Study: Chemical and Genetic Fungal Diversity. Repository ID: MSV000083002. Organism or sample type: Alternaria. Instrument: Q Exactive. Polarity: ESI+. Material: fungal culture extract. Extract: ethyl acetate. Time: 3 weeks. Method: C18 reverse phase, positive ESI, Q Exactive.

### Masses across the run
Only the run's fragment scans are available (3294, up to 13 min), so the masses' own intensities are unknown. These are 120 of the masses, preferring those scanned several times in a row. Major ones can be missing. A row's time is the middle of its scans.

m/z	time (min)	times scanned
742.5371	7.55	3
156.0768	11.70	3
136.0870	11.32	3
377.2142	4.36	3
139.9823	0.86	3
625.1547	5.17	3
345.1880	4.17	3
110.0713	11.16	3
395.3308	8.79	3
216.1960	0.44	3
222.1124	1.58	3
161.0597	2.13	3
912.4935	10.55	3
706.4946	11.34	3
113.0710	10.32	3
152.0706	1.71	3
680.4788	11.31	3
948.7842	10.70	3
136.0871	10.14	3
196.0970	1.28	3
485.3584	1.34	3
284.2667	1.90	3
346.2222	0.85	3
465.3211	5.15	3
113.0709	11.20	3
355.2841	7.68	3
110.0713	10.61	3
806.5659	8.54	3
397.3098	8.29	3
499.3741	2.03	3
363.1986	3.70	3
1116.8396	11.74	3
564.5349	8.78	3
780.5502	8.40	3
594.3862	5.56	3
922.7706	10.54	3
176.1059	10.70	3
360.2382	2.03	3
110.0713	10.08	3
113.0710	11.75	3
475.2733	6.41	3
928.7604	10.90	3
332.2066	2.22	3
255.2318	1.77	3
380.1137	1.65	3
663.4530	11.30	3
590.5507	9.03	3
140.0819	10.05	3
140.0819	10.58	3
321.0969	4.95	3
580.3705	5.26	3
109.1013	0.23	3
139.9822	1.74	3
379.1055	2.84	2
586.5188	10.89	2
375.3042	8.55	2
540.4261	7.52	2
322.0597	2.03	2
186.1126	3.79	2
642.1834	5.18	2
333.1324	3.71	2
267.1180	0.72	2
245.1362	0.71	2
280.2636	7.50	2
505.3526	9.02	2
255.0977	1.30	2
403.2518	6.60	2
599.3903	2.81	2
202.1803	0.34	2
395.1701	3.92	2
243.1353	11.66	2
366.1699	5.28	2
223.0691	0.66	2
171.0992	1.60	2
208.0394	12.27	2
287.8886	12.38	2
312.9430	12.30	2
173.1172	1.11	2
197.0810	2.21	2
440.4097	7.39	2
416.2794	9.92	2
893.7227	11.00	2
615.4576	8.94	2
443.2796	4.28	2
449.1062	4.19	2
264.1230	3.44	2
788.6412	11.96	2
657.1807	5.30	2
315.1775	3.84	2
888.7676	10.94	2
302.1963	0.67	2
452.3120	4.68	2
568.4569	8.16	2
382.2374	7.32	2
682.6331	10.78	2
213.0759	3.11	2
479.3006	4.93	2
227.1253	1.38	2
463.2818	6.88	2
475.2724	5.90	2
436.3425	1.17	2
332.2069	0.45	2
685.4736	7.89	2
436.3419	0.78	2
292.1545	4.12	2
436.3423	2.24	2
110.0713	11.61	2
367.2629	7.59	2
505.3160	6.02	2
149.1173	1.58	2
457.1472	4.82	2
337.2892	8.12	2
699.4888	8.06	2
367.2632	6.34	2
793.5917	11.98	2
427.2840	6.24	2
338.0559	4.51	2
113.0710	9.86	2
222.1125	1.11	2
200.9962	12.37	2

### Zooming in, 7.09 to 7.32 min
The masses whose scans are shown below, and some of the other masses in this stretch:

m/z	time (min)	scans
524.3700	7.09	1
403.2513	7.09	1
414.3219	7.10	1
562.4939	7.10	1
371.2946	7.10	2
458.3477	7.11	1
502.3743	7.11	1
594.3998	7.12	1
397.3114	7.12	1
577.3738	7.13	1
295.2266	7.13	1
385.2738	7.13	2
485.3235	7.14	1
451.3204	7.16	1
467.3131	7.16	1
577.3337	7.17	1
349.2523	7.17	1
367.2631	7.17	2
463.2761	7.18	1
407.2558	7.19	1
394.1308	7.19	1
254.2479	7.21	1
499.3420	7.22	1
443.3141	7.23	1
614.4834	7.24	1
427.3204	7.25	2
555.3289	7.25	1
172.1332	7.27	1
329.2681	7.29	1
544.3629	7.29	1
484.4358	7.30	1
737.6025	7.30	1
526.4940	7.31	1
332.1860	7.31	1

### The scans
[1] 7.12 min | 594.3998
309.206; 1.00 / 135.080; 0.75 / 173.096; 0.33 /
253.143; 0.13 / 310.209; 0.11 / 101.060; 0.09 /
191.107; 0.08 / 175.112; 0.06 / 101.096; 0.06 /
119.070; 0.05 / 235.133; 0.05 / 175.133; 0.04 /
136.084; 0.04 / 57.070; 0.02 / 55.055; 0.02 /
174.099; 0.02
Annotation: Likely formula C33H52O8 ([M+NH4]+, ion C33H56NO8+). Estimated probability 0.99.
Structure candidates for C33H52O8 [M+NH4]+, most likely first:
CCCCOCCOCC(O)COc1ccc(C(C)(C)c2ccc(OCC(O)COCCOCCCC)cc2)cc1 (in silico): 21%
other: 79%
Fragment ions:
101.060 = C5H9O2+
101.096 = C6H13O+
119.070 = C5H11O3+
135.080 = C9H11O+
173.096 = C12H13O+
175.112 = C12H15O+
175.133 = C9H19O3+
191.107 = C12H15O2+
235.133 = C14H19O3+
253.143 = C14H21O4+
309.206 = C18H29O4+

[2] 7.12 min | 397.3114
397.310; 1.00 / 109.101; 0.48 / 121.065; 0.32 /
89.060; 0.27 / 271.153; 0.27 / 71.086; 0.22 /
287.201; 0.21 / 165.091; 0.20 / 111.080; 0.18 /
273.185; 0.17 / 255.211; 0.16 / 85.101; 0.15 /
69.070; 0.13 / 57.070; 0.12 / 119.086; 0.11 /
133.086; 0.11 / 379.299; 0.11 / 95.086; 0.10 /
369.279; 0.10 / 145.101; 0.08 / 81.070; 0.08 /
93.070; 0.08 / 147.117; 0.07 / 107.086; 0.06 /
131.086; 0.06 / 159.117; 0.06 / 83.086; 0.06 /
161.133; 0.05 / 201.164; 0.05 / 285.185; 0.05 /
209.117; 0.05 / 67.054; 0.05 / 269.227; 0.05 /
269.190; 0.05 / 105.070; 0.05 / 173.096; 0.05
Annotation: Low-mass fragments fit 161.133 C12H17+, 159.117 C12H15+, 147.117 C11H15+, 145.101 C11H13+, 133.086 C6H13O3+, 131.086 C10H11+, 121.065 C8H9O+, 119.086 C9H11+, 111.080 C7H11O+, 109.101 C8H13+, 107.086 C8H11+, 105.070 C8H9+, 95.086 C7H11+, 93.070 C7H9+, 89.060 C4H9O2+, 85.101 C6H13+, 83.086 C6H11+, 81.070 C6H9+, 71.086 C5H11+, 69.070 C5H9+, 67.054 C5H7+, 57.070 C4H9+. Often a marker: 133.086 (polyethylene glycol unit), 89.060 (polyethylene glycol unit); isomers are possible.

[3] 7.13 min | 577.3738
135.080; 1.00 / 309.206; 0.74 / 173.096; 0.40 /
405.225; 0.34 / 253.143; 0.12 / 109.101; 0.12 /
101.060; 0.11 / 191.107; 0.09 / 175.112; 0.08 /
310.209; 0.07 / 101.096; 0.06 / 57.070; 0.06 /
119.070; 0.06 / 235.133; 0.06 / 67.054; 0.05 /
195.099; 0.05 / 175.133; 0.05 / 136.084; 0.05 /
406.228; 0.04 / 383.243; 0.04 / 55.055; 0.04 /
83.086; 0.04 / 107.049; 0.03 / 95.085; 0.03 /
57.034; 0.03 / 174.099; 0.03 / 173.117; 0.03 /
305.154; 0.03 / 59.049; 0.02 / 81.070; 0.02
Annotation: Appears at about the same time as scan 1, and together they fit one molecule, C33H52O8, as [M+NH4]+ there and [M+H]+ here. That would make the ion C33H53O8+.
Structure candidates for C33H52O8 [M+H]+, most likely first:
CCCCOCCOCC(O)COc1ccc(C(C)(C)c2ccc(OCC(O)COCCOCCCC)cc2)cc1 (in silico): 17%
other: 83%
Fragment ions:
55.055 = C4H7+
57.070 = C4H9+
67.054 = C5H7+
101.060 = C5H9O2+
101.096 = C6H13O+
109.101 = C8H13+
119.070 = C5H11O3+
135.080 = C9H11O+
173.096 = C12H13O+
175.112 = C12H15O+
175.133 = C9H19O3+
191.107 = C12H15O2+
235.133 = C14H19O3+
253.143 = C14H21O4+
309.206 = C18H29O4+
383.243 = C21H35O6+

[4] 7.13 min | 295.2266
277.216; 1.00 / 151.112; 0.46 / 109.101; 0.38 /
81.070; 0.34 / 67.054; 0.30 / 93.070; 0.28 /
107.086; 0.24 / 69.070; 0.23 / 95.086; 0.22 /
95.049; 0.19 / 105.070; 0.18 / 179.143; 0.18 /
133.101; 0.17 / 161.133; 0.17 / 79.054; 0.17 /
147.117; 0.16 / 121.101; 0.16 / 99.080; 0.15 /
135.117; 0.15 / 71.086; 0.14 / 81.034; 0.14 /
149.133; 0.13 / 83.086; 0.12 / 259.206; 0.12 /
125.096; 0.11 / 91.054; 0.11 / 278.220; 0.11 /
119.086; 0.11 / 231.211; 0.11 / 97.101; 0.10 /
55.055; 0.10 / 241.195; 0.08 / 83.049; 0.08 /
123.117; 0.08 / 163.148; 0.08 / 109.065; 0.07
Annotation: A weak lead: FA 18:3;O, C18H30O3, [M+H]+. Estimated probability 0.56.
Fragment ions:
55.055 = C4H7+
67.054 = C5H7+
69.070 = C5H9+
71.086 = C5H11+
79.054 = C6H7+
81.034 = C5H5O+
81.070 = C6H9+
83.049 = C5H7O+
83.086 = C6H11+
91.054 = C7H7+
93.070 = C7H9+
95.049 = C6H7O+
95.086 = C7H11+
97.101 = C7H13+
99.080 = C6H11O+
105.070 = C8H9+
107.086 = C8H11+
109.065 = C7H9O+
109.101 = C8H13+
119.086 = C9H11+
121.101 = C9H13+
123.117 = C9H15+
125.096 = C8H13O+
133.101 = C10H13+
135.117 = C10H15+
147.117 = C11H15+
149.133 = C11H17+
151.112 = C10H15O+
161.133 = C12H17+
163.148 = C12H19+
179.143 = C12H19O+
231.211 = C17H27+ loss of CH2O2 + H2O
241.195 = C18H25+ loss of 3 H2O
259.206 = C18H27O+ loss of 2 H2O
277.216 = C18H29O2+ loss of H2O

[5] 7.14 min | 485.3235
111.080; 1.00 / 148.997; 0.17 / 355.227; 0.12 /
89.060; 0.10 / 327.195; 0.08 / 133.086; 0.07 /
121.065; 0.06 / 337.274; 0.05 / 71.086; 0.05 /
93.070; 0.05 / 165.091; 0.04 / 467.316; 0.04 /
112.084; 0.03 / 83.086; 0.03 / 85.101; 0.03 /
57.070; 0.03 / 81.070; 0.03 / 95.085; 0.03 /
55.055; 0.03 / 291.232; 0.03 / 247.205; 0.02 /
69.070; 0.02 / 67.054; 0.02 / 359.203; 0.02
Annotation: Tentative composition C28H46NaO5+. Another ion of the same compound would help confirm this. Estimated probability 0.68.
Fragment ions:
71.086 = C5H11+
93.070 = C7H9+
111.080 = C7H11O+
121.065 = C8H9O+
165.091 = C10H13O2+
337.274 = C21H37O3+

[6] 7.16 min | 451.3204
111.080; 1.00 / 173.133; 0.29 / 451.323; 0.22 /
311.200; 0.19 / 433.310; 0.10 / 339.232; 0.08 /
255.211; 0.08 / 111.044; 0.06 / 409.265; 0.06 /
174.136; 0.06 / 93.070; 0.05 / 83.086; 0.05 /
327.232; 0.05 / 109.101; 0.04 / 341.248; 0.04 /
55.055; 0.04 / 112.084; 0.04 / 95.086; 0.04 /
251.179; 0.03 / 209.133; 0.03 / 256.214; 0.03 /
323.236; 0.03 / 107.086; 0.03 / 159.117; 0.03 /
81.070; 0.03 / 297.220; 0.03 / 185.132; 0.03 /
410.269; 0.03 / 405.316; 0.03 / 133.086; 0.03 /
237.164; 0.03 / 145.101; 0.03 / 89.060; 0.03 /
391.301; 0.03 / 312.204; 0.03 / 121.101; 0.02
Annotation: The ion is C30H43O3+. Estimated probability 0.99.
Fragment ions:
83.086 = C6H11+
93.070 = C7H9+
109.101 = C8H13+
111.044 = C6H7O2+
111.080 = C7H11O+
173.133 = C13H17+
255.211 = C19H27+
311.200 = C21H27O2+
327.232 = C22H31O2+
339.232 = C23H31O2+
341.248 = C23H33O2+
433.310 = C30H41O2+ loss of H2O
451.323 = precursor

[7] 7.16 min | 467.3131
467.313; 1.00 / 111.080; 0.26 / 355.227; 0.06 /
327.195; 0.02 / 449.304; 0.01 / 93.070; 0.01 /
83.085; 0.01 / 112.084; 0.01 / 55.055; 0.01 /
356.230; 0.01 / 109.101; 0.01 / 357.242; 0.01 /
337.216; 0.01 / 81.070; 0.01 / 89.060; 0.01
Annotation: Tentative composition C28H44NaO4+. Estimated probability 0.70.
Fragment ions:
83.085 = C6H11+
93.070 = C7H9+
111.080 = C7H11O+
327.195 = C21H27O3+
355.227 = C23H31O3+
449.304 = C28H42NaO3+ loss of H2O
467.313 = precursor

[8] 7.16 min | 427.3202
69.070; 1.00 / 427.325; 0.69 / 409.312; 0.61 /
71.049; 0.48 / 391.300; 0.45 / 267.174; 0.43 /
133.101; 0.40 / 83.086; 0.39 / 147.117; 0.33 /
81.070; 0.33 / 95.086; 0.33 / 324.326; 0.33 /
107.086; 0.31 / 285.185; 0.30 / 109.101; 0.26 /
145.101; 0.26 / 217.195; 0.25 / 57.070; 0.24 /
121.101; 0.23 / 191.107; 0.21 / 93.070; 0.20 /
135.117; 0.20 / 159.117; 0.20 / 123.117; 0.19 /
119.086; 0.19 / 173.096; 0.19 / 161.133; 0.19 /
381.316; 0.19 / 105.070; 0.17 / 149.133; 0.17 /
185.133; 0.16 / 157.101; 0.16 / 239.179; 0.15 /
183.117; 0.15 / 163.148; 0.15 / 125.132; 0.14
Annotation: Neutral losses: 2 H2O to 391.300, CH2O2 to 381.316. Low-mass fragments fit 163.148 C12H19+, 161.133 C12H17+, 159.117 C12H15+, 157.101 C12H13+, 149.133 C11H17+, 147.117 C11H15+, 145.101 C11H13+, 135.117 C10H15+, 133.101 C10H13+, 125.132 C9H17+, 123.117 C9H15+, 121.101 C9H13+, 119.086 C9H11+, 109.101 C8H13+, 107.086 C8H11+, 105.070 C8H9+, 95.086 C7H11+, 93.070 C7H9+, 83.086 C6H11+, 81.070 C6H9+, 71.049 C4H7O+, 69.070 C5H9+, 57.070 C4H9+.

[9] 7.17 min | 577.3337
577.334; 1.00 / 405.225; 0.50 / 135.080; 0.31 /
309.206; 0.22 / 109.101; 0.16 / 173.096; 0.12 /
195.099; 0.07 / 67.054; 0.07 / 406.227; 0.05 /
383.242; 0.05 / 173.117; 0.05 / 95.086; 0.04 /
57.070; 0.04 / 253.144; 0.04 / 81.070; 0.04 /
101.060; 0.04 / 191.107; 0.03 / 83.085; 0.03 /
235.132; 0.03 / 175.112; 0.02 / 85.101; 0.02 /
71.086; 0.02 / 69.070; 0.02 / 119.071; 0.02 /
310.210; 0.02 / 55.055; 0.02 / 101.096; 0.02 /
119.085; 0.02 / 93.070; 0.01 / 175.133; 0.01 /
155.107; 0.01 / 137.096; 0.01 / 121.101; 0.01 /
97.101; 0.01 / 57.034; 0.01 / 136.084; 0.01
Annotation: Likely formula C30H50O9 ([M+Na]+, ion C30H50NaO9+). Estimated probability 0.81.
Fragment ions:
57.070 = C4H9+
67.054 = C5H7+
71.086 = C5H11+
81.070 = C6H9+
83.085 = C6H11+
85.101 = C6H13+
95.086 = C7H11+
101.060 = C5H9O2+
109.101 = C8H13+
135.080 = C9H11O+
173.096 = C12H13O+
173.117 = C9H17O3+
175.112 = C12H15O+
191.107 = C12H15O2+
195.099 = C9H16NaO3+
235.132 = C14H19O3+
253.144 = C14H21O4+
309.206 = C18H29O4+
383.242 = C21H35O6+
405.225 = C21H34NaO6+
577.334 = precursor

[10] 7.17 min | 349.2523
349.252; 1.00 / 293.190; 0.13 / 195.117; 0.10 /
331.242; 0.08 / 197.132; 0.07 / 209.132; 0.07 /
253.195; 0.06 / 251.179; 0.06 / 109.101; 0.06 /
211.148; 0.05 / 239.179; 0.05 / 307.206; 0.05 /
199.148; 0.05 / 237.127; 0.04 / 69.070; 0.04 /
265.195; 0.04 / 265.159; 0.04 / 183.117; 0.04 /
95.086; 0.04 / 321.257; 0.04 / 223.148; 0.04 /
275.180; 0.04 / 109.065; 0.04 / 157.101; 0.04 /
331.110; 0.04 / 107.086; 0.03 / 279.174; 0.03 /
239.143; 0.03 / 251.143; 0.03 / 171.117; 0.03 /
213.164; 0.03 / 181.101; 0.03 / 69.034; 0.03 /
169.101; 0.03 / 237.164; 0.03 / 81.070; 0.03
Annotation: Tentative composition C25H33O+. Estimated probability 0.81.
Fragment ions:
69.034 = C4H5O+
69.070 = C5H9+
81.070 = C6H9+
95.086 = C7H11+
107.086 = C8H11+
109.065 = C7H9O+
109.101 = C8H13+
157.101 = C12H13+
169.101 = C13H13+
171.117 = C13H15+
181.101 = C14H13+
183.117 = C14H15+
195.117 = C15H15+
197.132 = C15H17+
199.148 = C15H19+
209.132 = C16H17+
211.148 = C16H19+
213.164 = C16H21+
223.148 = C17H19+
237.127 = C17H17O+
237.164 = C18H21+
239.143 = C17H19O+
239.179 = C18H23+
251.143 = C18H19O+ loss of C7H14
251.179 = C19H23+ loss of C6H10O
253.195 = C19H25+ loss of C6H8O
265.159 = C19H21O+ loss of C6H12
265.195 = C20H25+ loss of C5H8O
275.180 = C21H23+ loss of C4H10O
279.174 = C20H23O+ loss of C5H10
293.190 = C21H25O+ loss of C4H8
307.206 = C22H27O+ loss of C3H6
321.257 = C24H33+ loss of CO
331.242 = C25H31+ loss of H2O
349.252 = precursor

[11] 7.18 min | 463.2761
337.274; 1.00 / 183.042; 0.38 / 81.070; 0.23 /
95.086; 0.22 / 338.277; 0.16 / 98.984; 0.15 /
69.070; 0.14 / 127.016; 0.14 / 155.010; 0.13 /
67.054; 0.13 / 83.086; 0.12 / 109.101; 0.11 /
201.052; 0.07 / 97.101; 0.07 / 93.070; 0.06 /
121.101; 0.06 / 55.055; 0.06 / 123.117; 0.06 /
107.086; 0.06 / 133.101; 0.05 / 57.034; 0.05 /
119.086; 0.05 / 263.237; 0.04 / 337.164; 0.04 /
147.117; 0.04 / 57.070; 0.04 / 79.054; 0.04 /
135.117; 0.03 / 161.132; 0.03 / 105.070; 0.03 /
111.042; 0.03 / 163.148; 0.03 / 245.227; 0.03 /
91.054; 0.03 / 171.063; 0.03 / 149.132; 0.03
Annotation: Low-mass fragments fit 133.101 C10H13+, 123.117 C9H15+, 121.101 C9H13+, 109.101 C8H13+, 107.086 C8H11+, 97.101 C7H13+, 95.086 C7H11+, 93.070 C7H9+, 83.086 C6H11+, 81.070 C6H9+, 69.070 C5H9+, 67.054 C5H7+, 57.034 C3H5O+, 55.055 C4H7+.

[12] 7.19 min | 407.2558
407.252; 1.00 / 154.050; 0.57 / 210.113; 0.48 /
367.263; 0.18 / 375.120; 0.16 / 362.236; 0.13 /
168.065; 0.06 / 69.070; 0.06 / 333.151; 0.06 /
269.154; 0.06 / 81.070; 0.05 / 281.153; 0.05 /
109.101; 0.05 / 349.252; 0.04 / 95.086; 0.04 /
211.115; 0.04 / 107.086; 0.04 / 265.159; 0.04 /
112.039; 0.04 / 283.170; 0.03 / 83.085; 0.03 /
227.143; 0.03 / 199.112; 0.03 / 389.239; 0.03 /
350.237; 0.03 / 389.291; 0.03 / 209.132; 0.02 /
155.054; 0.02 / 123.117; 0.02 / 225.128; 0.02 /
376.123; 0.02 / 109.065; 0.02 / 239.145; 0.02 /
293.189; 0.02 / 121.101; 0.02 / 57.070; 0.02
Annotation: Low-mass fragments fit 168.065 C8H10NO3+, 154.050 C7H8NO3+, 112.039 C5H6NO2+, 109.101 C8H13+, 107.086 C8H11+, 95.086 C7H11+, 83.085 C6H11+, 81.070 C6H9+, 69.070 C5H9+.

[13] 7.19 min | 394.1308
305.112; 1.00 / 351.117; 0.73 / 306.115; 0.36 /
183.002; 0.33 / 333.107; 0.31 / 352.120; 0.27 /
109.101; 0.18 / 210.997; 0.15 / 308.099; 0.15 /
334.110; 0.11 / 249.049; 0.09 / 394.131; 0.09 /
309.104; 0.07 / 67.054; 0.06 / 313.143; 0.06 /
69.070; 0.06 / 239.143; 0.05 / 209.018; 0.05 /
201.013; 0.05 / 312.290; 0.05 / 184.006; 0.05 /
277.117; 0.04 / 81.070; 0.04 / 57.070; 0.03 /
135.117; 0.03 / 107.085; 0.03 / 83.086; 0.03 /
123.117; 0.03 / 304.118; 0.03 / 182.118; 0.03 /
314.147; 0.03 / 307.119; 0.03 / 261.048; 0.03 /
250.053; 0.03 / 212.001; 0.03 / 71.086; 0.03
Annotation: Low-mass fragments fit 109.101 C8H13+, 69.070 C5H9+, 67.054 C5H7+.

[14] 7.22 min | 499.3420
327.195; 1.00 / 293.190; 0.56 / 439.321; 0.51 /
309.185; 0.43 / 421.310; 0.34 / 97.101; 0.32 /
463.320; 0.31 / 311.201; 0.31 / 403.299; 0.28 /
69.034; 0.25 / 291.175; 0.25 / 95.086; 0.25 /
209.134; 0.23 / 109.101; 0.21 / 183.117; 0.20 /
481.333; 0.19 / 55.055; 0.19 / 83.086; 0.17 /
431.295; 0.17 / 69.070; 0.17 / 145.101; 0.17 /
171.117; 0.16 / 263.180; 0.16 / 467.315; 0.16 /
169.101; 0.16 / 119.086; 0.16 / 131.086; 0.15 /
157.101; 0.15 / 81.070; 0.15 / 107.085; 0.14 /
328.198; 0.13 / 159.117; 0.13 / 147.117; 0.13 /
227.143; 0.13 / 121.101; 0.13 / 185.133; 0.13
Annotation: The ion is C31H47O5+. Estimated probability 0.99.
Fragment ions:
55.055 = C4H7+
69.034 = C4H5O+
69.070 = C5H9+
81.070 = C6H9+
83.086 = C6H11+
95.086 = C7H11+
97.101 = C7H13+
107.085 = C8H11+
109.101 = C8H13+
119.086 = C9H11+
121.101 = C9H13+
131.086 = C10H11+
145.101 = C11H13+
147.117 = C11H15+
157.101 = C12H13+
159.117 = C12H15+
169.101 = C13H13+
171.117 = C13H15+
183.117 = C14H15+
185.133 = C14H17+
227.143 = C16H19O+
263.180 = C20H23+
293.190 = C21H25O+
309.185 = C21H25O2+
311.201 = C21H27O2+
327.195 = C21H27O3+
403.299 = C29H39O+
421.310 = C29H41O2+ loss of C2H6O3
431.295 = C30H39O2+
439.321 = C29H43O3+ loss of C2H4O2
463.320 = C31H43O3+ loss of 2 H2O
467.315 = C30H43O4+ loss of CH4O
481.333 = C31H45O4+ loss of H2O

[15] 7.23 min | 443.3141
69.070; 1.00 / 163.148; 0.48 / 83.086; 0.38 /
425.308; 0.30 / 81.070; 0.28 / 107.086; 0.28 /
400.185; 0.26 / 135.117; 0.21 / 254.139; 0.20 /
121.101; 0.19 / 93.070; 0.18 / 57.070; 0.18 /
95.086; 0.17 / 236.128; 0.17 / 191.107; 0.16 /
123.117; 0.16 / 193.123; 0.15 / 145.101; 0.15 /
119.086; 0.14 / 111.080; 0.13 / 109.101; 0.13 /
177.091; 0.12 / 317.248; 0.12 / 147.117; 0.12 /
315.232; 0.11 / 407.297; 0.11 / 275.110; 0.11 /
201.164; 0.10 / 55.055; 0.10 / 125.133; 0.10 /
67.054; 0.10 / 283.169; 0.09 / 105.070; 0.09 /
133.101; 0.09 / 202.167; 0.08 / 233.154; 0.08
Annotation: The ion is C28H43O4+. Estimated probability 1.00.
Fragment ions:
55.055 = C4H7+
57.070 = C4H9+
67.054 = C5H7+
69.070 = C5H9+
81.070 = C6H9+
83.086 = C6H11+
93.070 = C7H9+
95.086 = C7H11+
105.070 = C8H9+
107.086 = C8H11+
109.101 = C8H13+
111.080 = C7H11O+
119.086 = C9H11+
121.101 = C9H13+
123.117 = C9H15+
125.133 = C9H17+
133.101 = C10H13+
135.117 = C10H15+
145.101 = C11H13+
147.117 = C11H15+
163.148 = C12H19+
177.091 = C11H13O2+
191.107 = C12H15O2+
193.123 = C12H17O2+
201.164 = C15H21+
233.154 = C15H21O2+
283.169 = C19H23O2+
315.232 = C21H31O2+
317.248 = C21H33O2+

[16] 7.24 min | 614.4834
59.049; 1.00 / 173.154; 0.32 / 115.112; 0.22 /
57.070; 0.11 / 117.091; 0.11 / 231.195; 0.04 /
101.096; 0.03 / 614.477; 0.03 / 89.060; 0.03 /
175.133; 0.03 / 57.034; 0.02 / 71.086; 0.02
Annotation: Likely formula C31H64O10 ([M+NH4]+, ion C31H68NO10+). Estimated probability 0.95.
Structure candidates for C31H64O10 [M+NH4]+, most likely first:
CCCCOCC(C)OCC(C)OCC(C)OCC(C)OCC(C)OCC(C)OCC(C)OCC(C)OCC(C)O: 46%
CCCCOC(C)COC(C)COC(C)COC(C)COC(C)COC(C)COC(C)COC(C)COC(C)CO: 9%
other: 45%
Fragment ions:
57.070 = C4H9+
59.049 = C3H7O+
115.112 = C7H15O+
117.091 = C6H13O2+
173.154 = C10H21O2+
231.195 = C13H27O3+
614.477 = precursor

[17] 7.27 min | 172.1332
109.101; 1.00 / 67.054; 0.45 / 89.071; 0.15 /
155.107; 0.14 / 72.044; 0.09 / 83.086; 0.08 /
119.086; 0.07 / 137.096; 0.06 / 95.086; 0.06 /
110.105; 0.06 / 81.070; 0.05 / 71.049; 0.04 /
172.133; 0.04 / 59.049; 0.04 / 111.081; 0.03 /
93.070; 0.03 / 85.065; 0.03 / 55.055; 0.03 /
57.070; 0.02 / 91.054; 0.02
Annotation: Likely formula C9H14O2 ([M+NH4]+, ion C9H18NO2+). Estimated probability 0.93.
Fragment ions:
67.054 = C5H7+
81.070 = C6H9+ loss of C3H9NO2
83.086 = C6H11+ loss of C3H7NO2
95.086 = C7H11+ loss of C2H7NO2
109.101 = C8H13+ loss of CH5NO2
119.086 = C9H11+ loss of 2 H2O + NH3
137.096 = C9H13O+ loss of H2O + NH3
155.107 = C9H15O2+ loss of NH3
172.133 = precursor

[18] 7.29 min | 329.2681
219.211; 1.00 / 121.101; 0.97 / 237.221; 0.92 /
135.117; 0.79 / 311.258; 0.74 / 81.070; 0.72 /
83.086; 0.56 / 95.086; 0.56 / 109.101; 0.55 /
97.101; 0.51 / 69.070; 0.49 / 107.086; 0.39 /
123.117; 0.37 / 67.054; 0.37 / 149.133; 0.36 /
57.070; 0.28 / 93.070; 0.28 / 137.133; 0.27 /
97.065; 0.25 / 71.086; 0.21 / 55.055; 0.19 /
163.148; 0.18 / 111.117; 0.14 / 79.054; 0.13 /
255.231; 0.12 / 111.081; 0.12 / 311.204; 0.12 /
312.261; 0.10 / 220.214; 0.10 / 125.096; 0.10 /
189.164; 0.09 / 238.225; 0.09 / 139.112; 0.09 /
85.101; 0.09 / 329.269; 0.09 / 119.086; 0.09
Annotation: Likely formula C19H36O4 ([M+H]+, ion C19H37O4+). Estimated probability 0.97.
Fragment ions:
55.055 = C4H7+
57.070 = C4H9+
67.054 = C5H7+
69.070 = C5H9+
71.086 = C5H11+
79.054 = C6H7+
81.070 = C6H9+
83.086 = C6H11+
85.101 = C6H13+
93.070 = C7H9+
95.086 = C7H11+
97.065 = C6H9O+
97.101 = C7H13+
107.086 = C8H11+
109.101 = C8H13+
111.081 = C7H11O+
111.117 = C8H15+
119.086 = C9H11+
121.101 = C9H13+
123.117 = C9H15+
125.096 = C8H13O+
135.117 = C10H15+
137.133 = C10H17+
139.112 = C9H15O+
149.133 = C11H17+
163.148 = C12H19+
219.211 = C16H27+
237.221 = C16H29O+ loss of C3H8O3
255.231 = C16H31O2+ loss of C3H6O2
311.258 = C19H35O3+ loss of H2O
329.269 = precursor

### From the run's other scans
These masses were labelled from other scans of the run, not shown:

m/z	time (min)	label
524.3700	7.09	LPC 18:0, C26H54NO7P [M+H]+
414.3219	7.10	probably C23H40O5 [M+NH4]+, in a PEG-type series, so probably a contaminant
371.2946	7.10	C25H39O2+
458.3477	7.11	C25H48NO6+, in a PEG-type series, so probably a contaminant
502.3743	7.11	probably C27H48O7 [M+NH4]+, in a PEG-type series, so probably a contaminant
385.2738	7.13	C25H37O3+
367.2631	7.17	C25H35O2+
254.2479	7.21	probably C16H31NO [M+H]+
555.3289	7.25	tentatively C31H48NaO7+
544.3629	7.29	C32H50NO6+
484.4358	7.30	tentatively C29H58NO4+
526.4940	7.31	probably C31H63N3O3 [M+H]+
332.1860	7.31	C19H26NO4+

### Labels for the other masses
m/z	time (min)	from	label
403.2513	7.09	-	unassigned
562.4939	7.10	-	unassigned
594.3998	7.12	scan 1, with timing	probably [M+NH4]+ of the molecule that gives 577.3738 (C33H52O8)
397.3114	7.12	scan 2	unassigned
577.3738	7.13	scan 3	probably C33H52O8 [M+H]+
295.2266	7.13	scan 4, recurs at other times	tentatively FA 18:3;O, C18H30O3 [M+H]+ (perhaps background, or a peak's tail)
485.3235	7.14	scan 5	tentatively C28H46NaO5+
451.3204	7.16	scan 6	C30H43O3+
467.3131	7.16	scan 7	tentatively C28H44NaO4+
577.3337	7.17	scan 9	probably C30H50O9 [M+Na]+
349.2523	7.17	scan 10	tentatively C25H33O+
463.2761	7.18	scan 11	unassigned
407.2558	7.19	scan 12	unassigned
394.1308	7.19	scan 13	unassigned
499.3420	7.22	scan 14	C31H47O5+
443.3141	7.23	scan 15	C28H43O4+
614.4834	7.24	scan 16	probably C31H64O10 [M+NH4]+
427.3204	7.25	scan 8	unassigned
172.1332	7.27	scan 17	probably C9H14O2 [M+NH4]+
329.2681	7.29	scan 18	probably C19H36O4 [M+H]+
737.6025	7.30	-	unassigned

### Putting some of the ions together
- At 7.13 min, 2 masses probably come from one molecule, C33H52O8: 577.3738 [M+H]+ and 594.3998 [M+NH4]+.